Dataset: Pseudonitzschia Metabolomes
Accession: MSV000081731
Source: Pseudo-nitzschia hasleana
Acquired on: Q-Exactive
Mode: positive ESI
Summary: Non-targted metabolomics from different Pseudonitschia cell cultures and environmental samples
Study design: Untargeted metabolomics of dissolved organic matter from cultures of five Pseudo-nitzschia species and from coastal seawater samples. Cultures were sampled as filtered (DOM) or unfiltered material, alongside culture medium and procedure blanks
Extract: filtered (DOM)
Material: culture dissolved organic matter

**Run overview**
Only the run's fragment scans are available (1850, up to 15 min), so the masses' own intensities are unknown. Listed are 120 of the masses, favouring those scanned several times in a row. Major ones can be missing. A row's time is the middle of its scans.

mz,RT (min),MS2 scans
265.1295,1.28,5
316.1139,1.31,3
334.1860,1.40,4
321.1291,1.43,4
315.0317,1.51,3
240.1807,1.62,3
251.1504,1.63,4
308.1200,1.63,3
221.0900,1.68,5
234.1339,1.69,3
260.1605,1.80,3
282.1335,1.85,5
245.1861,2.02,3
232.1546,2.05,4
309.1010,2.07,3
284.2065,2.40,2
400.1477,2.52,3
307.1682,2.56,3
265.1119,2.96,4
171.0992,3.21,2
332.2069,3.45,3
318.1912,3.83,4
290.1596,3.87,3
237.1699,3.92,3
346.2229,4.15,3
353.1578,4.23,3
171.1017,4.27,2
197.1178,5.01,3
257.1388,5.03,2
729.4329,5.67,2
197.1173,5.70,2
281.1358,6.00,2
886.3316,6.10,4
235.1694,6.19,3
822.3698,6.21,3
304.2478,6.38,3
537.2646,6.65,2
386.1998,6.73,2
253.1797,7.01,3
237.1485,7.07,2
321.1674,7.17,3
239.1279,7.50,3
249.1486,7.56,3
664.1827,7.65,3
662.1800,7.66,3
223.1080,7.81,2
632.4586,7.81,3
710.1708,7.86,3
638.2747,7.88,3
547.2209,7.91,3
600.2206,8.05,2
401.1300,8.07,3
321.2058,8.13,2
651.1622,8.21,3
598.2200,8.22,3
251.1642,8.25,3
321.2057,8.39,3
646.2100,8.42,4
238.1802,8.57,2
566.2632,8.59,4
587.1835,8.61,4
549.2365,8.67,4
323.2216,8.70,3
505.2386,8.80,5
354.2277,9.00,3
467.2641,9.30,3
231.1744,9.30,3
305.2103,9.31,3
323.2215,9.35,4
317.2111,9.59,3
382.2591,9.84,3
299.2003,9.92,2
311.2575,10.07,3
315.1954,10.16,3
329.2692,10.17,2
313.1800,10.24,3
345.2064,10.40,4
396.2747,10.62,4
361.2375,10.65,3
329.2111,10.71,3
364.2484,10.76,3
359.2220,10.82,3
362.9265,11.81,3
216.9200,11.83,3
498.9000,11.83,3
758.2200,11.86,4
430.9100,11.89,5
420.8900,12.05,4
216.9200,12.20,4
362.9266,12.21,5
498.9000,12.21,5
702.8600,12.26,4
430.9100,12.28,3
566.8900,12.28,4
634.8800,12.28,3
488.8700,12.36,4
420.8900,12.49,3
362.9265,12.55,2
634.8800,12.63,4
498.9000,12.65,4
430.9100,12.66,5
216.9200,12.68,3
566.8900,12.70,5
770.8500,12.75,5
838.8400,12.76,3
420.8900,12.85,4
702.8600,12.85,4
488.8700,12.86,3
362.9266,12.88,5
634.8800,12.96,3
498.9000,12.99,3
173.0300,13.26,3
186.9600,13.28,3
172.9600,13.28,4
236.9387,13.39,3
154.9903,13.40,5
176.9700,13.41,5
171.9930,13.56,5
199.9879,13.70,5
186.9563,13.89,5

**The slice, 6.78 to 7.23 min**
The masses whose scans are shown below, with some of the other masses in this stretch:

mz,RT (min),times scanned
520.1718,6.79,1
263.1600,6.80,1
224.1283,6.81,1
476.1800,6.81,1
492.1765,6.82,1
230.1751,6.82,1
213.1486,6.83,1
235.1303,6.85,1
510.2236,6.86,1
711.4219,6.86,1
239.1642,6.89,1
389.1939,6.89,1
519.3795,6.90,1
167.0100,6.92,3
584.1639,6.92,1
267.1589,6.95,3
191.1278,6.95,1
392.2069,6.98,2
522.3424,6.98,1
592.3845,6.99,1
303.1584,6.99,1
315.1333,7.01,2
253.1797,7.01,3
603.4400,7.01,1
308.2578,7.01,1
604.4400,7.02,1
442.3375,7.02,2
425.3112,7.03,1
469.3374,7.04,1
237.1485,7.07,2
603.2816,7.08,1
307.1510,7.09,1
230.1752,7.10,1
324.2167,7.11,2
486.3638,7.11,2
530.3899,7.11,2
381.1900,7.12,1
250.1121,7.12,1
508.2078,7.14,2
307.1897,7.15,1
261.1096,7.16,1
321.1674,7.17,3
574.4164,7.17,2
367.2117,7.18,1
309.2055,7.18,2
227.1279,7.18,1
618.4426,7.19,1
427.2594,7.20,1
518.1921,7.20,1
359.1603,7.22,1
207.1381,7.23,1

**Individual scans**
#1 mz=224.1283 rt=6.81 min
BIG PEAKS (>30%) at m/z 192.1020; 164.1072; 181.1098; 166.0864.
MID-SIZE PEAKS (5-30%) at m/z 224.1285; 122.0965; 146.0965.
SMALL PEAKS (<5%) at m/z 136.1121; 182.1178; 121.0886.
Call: Assigned product ions: 192.1020 C11H14NO2+, 164.1072 C10H14NO+. Composition C12H18NO3+; not identified further. (p = 1.00)

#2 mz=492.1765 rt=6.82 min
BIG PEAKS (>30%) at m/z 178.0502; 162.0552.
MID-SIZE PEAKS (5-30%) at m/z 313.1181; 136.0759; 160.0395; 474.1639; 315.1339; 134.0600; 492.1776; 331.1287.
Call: Fragments: 178.0502 C9H8NO3+, 162.0552 C9H8NO2+. Composition C26H26N3O7+; not identified further. (p = 0.98)

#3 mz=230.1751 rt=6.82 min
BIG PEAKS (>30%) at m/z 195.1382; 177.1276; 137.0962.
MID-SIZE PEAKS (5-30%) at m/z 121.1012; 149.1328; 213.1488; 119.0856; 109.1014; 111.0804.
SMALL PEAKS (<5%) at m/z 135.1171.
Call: Assigned ions: 195.1382 C12H19O2+, 177.1276 C12H17O+, 137.0962 C9H13O+, 121.1012 C9H13+. C12H24NO3+; most likely C12H20O3 as [M+NH4]+. No structure assigned. (p = 0.97) Class: Lactones.

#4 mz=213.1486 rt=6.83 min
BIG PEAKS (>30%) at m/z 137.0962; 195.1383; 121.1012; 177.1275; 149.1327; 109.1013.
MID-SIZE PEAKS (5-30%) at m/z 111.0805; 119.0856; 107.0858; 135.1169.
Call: Appears at about the same time as scan 3, and the two masses fit one molecule, C12H20O3, as [M+NH4]+ there and [M+H]+ here. The ion is then C12H21O3+.

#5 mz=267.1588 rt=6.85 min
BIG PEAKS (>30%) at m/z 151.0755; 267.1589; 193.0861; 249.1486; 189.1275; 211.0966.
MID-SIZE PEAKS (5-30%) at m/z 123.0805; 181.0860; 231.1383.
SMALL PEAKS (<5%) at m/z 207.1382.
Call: Assigned product ions: 249.1486 C15H21O3+, 193.0861 C11H13O3+, 151.0755 C9H11O2+. Composition C15H23O4+; not identified further. (p = 1.00)

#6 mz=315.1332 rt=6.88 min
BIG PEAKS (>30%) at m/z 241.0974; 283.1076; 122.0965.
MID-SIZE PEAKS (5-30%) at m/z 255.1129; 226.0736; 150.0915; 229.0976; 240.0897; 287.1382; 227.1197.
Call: Ion formula probably C17H19N2O4+. This scan alone may not settle the call. (p = 0.73).
Chance of each structure for C17H18N2O4 [M+H]+: 0.24 DMCM, CCc1c(C(=O)OC)ncc2[nH]c3cc(OC)c(OC)cc3c12; 0.15 COC(=O)C=C1c2[nH]c3cc(OC)ccc3c2CCN1C(C)=O; 0.61 other

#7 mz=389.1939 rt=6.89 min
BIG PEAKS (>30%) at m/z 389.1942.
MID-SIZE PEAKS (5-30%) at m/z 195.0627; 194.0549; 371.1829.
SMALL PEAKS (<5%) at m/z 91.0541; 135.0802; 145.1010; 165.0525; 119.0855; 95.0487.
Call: Ion formula probably C20H30NaO6+. (p = 0.81)

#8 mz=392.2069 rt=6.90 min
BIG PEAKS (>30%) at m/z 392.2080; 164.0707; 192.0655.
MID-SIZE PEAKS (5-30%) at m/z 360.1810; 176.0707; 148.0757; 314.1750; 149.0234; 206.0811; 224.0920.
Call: Fragment formulas: 360.1810 C20H26NO5+, 192.0655 C10H10NO3+, 176.0707 C10H10NO2+, 164.0707 C9H10NO2+. Ion formula probably C21H30NO6+. (p = 0.81)

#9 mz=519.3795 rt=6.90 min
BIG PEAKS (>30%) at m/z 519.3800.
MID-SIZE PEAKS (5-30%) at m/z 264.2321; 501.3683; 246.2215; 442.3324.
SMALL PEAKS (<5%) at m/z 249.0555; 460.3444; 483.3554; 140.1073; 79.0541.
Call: Peaks explained: 501.3683 C30H49N2O4+, 264.2321 C17H30NO+. Composition C30H51N2O5+; not identified further. (p = 1.00)

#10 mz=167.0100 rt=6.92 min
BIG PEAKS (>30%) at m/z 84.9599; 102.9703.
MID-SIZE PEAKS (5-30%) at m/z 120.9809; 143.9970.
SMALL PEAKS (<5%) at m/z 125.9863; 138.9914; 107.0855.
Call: Probably not a sample metabolite as such: calcium adduct ion, CaC3H8N2O2Na+. (p = 0.86)

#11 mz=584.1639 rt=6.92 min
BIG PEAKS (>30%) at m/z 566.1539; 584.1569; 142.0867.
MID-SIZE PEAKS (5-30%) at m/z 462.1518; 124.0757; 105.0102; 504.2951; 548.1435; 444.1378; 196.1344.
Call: Assigned product ions: 566.1539 C30H19F3N7O2+, 142.0867 C7H12NO2+, 124.0757 C7H10NO+. Ion C30H21F3N7O3+; neutral C30H20F3N7O3, RDBE 23; structure open.

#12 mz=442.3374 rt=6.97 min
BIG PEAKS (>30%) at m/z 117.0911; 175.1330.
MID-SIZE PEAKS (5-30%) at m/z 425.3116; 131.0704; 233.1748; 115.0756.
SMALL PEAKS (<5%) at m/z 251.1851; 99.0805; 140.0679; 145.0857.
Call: Fragment formulas: 175.1330 C9H19O3+, 117.0911 C6H13O2+. Likely PPG (7), CC(O)COC(C)COC(C)COC(C)COC(C)COC(C)COC(C)CO (C21H44O8, [M+NH4]+). (p = 0.76). Class: Organooxygen compounds.
Chance of each structure for C21H44O8 [M+NH4]+: 0.76 PPG (7), CC(O)COC(C)COC(C)COC(C)COC(C)COC(C)COC(C)CO; 0.04 CC(O)COCC(C)OCC(C)OCC(C)OCC(C)OCC(C)OCC(C)O; 0.20 other

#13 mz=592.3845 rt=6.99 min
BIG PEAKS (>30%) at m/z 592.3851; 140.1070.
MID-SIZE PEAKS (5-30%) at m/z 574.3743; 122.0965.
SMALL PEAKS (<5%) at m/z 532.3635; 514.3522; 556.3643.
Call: Assigned product ions: 574.3743 C33H52NO7+, 532.3635 C31H50NO6+, 140.1070 C8H14NO+, 122.0965 C8H12N+. Composition C33H54NO8+; not identified further. (p = 0.91)

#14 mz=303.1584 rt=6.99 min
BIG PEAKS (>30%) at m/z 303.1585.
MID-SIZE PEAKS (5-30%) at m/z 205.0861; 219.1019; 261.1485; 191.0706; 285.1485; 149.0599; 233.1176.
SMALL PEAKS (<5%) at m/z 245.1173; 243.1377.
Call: Assigned product ions: 285.1485 C18H21O3+, 261.1485 C16H21O3+, 219.1019 C13H15O3+, 205.0861 C12H13O3+, 191.0706 C11H11O3+, 149.0599 C9H9O2+. Ion formula probably C18H23O4+. (p = 0.77)

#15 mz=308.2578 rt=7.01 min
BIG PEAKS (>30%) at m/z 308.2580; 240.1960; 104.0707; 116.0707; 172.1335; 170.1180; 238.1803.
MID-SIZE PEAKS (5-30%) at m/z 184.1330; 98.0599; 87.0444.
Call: Fragments: 240.1960 C14H26NO2+, 116.0707 C5H10NO2+, 104.0707 C4H10NO2+. Composition C19H34NO2+; not identified further. (p = 1.00)

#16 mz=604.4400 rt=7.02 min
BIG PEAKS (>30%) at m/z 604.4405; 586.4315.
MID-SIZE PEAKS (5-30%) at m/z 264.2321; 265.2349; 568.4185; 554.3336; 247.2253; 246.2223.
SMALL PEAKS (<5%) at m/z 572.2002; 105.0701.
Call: Ion formula probably C35H59N2O6+. What was isolated is the M+1 isotope of that ion.

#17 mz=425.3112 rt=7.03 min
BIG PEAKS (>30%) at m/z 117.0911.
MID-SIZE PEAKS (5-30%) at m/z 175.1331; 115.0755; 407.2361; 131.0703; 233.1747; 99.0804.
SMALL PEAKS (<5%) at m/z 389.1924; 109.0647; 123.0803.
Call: Comes out with scan 12, and the two masses fit one molecule, C21H44O8, as [M+NH4]+ there and [M+H]+ here. Peaks explained: 175.1331 C9H19O3+, 117.0911 C6H13O2+. Tentatively PPG (7), CC(O)COC(C)COC(C)COC(C)COC(C)COC(C)COC(C)CO (C21H44O8, [M+H]+). (p = 0.67). Class: Organooxygen compounds.
Chance of each structure for C21H44O8 [M+H]+: 0.67 PPG (7), CC(O)COC(C)COC(C)COC(C)COC(C)COC(C)COC(C)CO; 0.07 CC(O)COCC(C)OCC(C)OCC(C)OCC(C)OCC(C)OCC(C)O; 0.06 OCCCOCCCOCCCOCCCOCCCOCCCOCCCO; 0.20 other

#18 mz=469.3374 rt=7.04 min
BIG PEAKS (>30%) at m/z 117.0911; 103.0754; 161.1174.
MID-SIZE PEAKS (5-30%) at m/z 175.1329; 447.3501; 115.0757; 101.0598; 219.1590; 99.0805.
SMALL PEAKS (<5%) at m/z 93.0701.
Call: Assigned product ions: 161.1174 C8H17O3+, 117.0911 C6H13O2+, 103.0754 C5H11O2+. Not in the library, but it fragments like PPG (7) (CC(O)COC(C)COC(C)COC(C)COC(C)COC(C)COC(C)CO) offset by +44.0262 = +C2H4O. Ion C23H49O9+, neutral C23H48O9. Treat the relationship as a lead only.

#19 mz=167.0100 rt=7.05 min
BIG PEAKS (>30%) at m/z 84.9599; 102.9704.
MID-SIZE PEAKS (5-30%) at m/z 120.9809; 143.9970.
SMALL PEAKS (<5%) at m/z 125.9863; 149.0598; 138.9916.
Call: Probably not a sample metabolite as such: calcium adduct ion, CaC3H8N2O2Na+. (p = 0.86)

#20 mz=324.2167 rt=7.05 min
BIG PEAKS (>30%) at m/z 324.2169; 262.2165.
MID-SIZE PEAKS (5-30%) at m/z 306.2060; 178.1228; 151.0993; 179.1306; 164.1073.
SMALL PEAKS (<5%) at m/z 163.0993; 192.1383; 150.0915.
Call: C18H30NO4+; most likely C18H29NO4 as [M+H]+. No structure assigned. (p = 0.75)

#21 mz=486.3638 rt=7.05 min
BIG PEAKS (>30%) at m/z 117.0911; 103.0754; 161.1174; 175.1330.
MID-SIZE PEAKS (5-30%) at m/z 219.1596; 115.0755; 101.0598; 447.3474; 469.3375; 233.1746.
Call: Assigned ions: 161.1174 C8H17O3+, 117.0911 C6H13O2+, 103.0754 C5H11O2+. C23H52NO9+; most likely C23H48O9 as [M+NH4]+. No structure assigned. (p = 0.99)

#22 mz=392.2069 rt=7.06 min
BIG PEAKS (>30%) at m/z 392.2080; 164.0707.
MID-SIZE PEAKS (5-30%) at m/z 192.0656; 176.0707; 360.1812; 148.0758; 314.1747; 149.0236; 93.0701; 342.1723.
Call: Fragments: 360.1812 C20H26NO5+, 314.1747 C19H24NO3+, 192.0656 C10H10NO3+, 176.0707 C10H10NO2+, 164.0707 C9H10NO2+, 148.0758 C9H10NO+. Ion formula probably C21H30NO6+. (p = 0.81)

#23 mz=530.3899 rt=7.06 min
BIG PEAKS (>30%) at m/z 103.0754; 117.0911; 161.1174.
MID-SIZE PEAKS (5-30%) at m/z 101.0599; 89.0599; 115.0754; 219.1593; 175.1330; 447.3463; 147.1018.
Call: Fragment formulas: 161.1174 C8H17O3+, 117.0911 C6H13O2+, 103.0754 C5H11O2+, 101.0599 C5H9O2+. C25H56NO10+; most likely C25H52O10 as [M+NH4]+. No structure assigned. (p = 0.97) Class: Organooxygen compounds.

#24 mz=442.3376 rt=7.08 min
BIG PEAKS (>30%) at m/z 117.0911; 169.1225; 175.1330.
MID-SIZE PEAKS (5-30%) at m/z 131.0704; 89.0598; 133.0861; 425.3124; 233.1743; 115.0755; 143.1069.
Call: Fragment formulas: 175.1330 C9H19O3+, 169.1225 C10H17O2+, 131.0704 C6H11O3+, 117.0911 C6H13O2+. Likely PPG (7), CC(O)COC(C)COC(C)COC(C)COC(C)COC(C)COC(C)CO (C21H44O8, [M+NH4]+). (p = 0.71). Class: Organooxygen compounds.
Chance of each structure for C21H44O8 [M+NH4]+: 0.71 PPG (7), CC(O)COC(C)COC(C)COC(C)COC(C)COC(C)COC(C)CO; 0.04 CC(O)COCC(C)OCC(C)OCC(C)OCC(C)OCC(C)OCC(C)O; 0.25 other

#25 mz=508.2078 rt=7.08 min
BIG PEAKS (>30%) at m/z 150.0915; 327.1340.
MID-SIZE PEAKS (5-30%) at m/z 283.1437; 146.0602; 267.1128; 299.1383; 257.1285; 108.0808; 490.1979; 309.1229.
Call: Assigned product ions: 327.1340 C18H19N2O4+, 299.1383 C17H19N2O3+, 283.1437 C17H19N2O2+, 267.1128 C16H15N2O2+, 150.0915 C9H12NO+, 146.0602 C9H8NO+. C27H30N3O7+; most likely C27H29N3O7 as [M+H]+. No structure assigned. (p = 0.96) Class: Tetrapyrroles and derivatives.

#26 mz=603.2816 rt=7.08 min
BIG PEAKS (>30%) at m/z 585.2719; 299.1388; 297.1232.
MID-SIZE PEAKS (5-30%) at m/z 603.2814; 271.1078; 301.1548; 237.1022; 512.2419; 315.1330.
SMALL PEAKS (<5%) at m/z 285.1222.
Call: Tentative formulas, best first: C33H39N4O7+, score 0.42. Neutral losses: H2O to 585.2719.

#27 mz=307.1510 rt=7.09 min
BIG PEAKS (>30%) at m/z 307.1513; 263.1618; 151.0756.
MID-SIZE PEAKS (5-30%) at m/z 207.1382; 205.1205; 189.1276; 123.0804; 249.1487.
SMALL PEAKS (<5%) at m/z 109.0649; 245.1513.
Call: C15H24NaO5+; most likely C15H24O5 as [M+Na]+. No structure assigned. This scan alone may not settle the call. (p = 0.77)

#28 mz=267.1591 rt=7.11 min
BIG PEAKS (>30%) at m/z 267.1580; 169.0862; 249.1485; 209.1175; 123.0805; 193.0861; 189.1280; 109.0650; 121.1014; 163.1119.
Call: Fragment formulas: 249.1485 C15H21O3+, 209.1175 C12H17O3+, 169.0862 C9H13O3+, 123.0805 C8H11O+. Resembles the [M+H]+ spectrum of parthenolide (C=C1C(=O)OC2C1CCC(C)=CCCC1(C)OC21, m/z 249.1485); the precursor differs by +H2O. Ion formula C15H23O4+. The scaffold is a hypothesis.

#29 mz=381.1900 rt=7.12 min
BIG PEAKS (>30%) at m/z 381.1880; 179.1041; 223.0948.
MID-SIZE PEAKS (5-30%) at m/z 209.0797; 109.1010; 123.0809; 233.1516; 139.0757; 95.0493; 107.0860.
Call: Small ions: 139.0757 C8H11O2+, 123.0809 C8H11O+, 109.1010 C8H13+, 107.0860 C8H11+, 95.0493 C6H7O+.

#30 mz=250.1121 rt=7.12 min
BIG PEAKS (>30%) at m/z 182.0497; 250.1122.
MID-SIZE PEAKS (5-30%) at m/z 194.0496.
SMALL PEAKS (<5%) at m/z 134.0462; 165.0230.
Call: Peaks explained: 194.0496 C7H8N5S+, 182.0497 C6H8N5S+. Tentatively N-(3-methylbut-2-enyl)-2-methylsulfanyl-7H-purin-6-amine, CSc1nc(NCC=C(C)C)c2[nH]cnc2n1 (C11H15N5S, [M+H]+). (p = 0.61).
Chance of each structure for C11H15N5S [M+H]+: 0.61 N-(3-methylbut-2-enyl)-2-methylsulfanyl-7H-purin-6-amine, CSc1nc(NCC=C(C)C)c2[nH]cnc2n1; 0.39 other

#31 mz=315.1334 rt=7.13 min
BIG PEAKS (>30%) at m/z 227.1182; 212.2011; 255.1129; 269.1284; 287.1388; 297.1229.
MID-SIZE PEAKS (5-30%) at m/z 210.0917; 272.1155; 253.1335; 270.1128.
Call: Fragments: 269.1284 C16H17N2O2+, 255.1129 C15H15N2O2+, 227.1182 C14H15N2O+. C17H19N2O4+; most likely C17H18N2O4 as [M+H]+. No structure assigned. (p = 0.93).
Chance of each structure for C17H18N2O4 [M+H]+: 0.18 C=CC1=C(C)C(=O)NC1=Cc1[nH]c(C=O)c(CCC(=O)O)c1C; 0.09 C=CC1=C(C)C(=Cc2[nH]c(C=O)c(CCC(=O)O)c2C)NC1=O; 0.73 other

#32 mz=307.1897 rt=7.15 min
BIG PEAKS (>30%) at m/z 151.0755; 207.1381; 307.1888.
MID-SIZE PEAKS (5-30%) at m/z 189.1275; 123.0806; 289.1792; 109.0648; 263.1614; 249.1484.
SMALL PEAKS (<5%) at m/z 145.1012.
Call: Fragment formulas: 289.1792 C18H25O3+, 207.1381 C13H19O2+, 189.1275 C13H17O+, 151.0755 C9H11O2+, 123.0806 C8H11O+, 109.0648 C7H9O+. Composition C18H27O4+; not identified further. (p = 1.00)

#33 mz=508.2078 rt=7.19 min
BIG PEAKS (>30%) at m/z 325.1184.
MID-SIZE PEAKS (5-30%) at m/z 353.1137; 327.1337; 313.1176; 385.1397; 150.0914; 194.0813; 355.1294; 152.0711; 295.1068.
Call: Fragment formulas: 353.1137 C19H17N2O5+, 325.1184 C18H17N2O4+. Ion formula probably C27H30N3O7+. (p = 0.64)

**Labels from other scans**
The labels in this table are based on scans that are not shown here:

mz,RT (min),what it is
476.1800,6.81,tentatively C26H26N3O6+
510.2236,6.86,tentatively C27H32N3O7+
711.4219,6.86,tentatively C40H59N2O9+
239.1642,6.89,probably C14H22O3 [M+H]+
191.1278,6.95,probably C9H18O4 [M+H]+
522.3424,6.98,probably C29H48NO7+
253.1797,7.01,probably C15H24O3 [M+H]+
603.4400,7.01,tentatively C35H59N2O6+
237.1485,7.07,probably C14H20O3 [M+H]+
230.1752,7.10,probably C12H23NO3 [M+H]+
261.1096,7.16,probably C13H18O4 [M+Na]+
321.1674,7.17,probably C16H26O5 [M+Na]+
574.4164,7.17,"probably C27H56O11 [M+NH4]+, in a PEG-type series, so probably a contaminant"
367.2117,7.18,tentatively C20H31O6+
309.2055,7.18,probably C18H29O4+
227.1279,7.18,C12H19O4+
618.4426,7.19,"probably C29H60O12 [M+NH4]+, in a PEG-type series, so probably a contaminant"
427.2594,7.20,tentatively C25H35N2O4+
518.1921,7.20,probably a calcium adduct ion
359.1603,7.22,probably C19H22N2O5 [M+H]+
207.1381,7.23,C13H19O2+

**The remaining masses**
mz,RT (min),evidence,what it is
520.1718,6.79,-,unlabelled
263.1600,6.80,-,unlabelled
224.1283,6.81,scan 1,C12H18NO3+
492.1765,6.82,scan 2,C26H26N3O7+
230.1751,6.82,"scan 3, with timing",probably [M+NH4]+ of the molecule that gives 213.1486 (C12H20O3)
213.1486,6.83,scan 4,probably C12H20O3 [M+H]+
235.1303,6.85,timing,probably [M+Na]+ of the molecule that gives 213.1486 (C12H20O3)
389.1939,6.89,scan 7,tentatively C20H30NaO6+
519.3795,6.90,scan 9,C30H51N2O5+
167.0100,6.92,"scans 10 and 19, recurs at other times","probably a calcium adduct ion (perhaps background, or a peak's tail)"
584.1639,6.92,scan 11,C30H21F3N7O3+
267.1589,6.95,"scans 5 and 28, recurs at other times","C15H23O4+ (perhaps background, or a peak's tail)"
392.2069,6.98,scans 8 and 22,tentatively C21H30NO6+
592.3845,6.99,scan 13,C33H54NO8+
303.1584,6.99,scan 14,tentatively C18H23O4+
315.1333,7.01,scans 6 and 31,probably C17H18N2O4 [M+H]+
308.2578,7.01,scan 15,C19H34NO2+
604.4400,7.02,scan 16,perhaps an isotope peak of C35H59N2O6+
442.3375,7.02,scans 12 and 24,"likely PPG (7), C21H44O8 [M+NH4]+, usually a lab contaminant"
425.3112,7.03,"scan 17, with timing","probably [M+H]+ of the molecule that gives 442.3375 (likely PPG (7)), usually a lab contaminant"
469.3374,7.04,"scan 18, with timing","probably [M+H]+ of the molecule that gives 486.3638 (C23H48O9), in a PEG-type series, so probably a contaminant"
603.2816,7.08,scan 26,unlabelled
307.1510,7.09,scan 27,probably C15H24O5 [M+Na]+
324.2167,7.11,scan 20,probably C18H29NO4 [M+H]+
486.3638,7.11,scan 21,"probably C23H48O9 [M+NH4]+, in a PEG-type series, so probably a contaminant"
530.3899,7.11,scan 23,"probably C25H52O10 [M+NH4]+, in a PEG-type series, so probably a contaminant"
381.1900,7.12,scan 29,unlabelled
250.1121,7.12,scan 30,"tentatively N-(3-methylbut-2-enyl)-2-methylsulfanyl-7H-purin-6-amine, C11H15N5S [M+H]+"
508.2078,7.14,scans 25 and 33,probably C27H29N3O7 [M+H]+
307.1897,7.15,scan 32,C18H27O4+

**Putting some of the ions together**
- At 6.83 min, 3 masses probably come from one molecule, C12H20O3: 213.1486 [M+H]+, 235.1303 [M+Na]+ and 230.1751 [M+NH4]+.
- At 7.02 min, 2 masses probably come from one molecule, likely PPG (7) (C21H44O8), usually a lab contaminant: 442.3375 [M+NH4]+ and 425.3112 [M+H]+.
- At 7.11 min, 2 masses probably come from one molecule, C23H48O9, in a PEG-type series, so probably a contaminant: 486.3638 [M+NH4]+ and 469.3374 [M+H]+.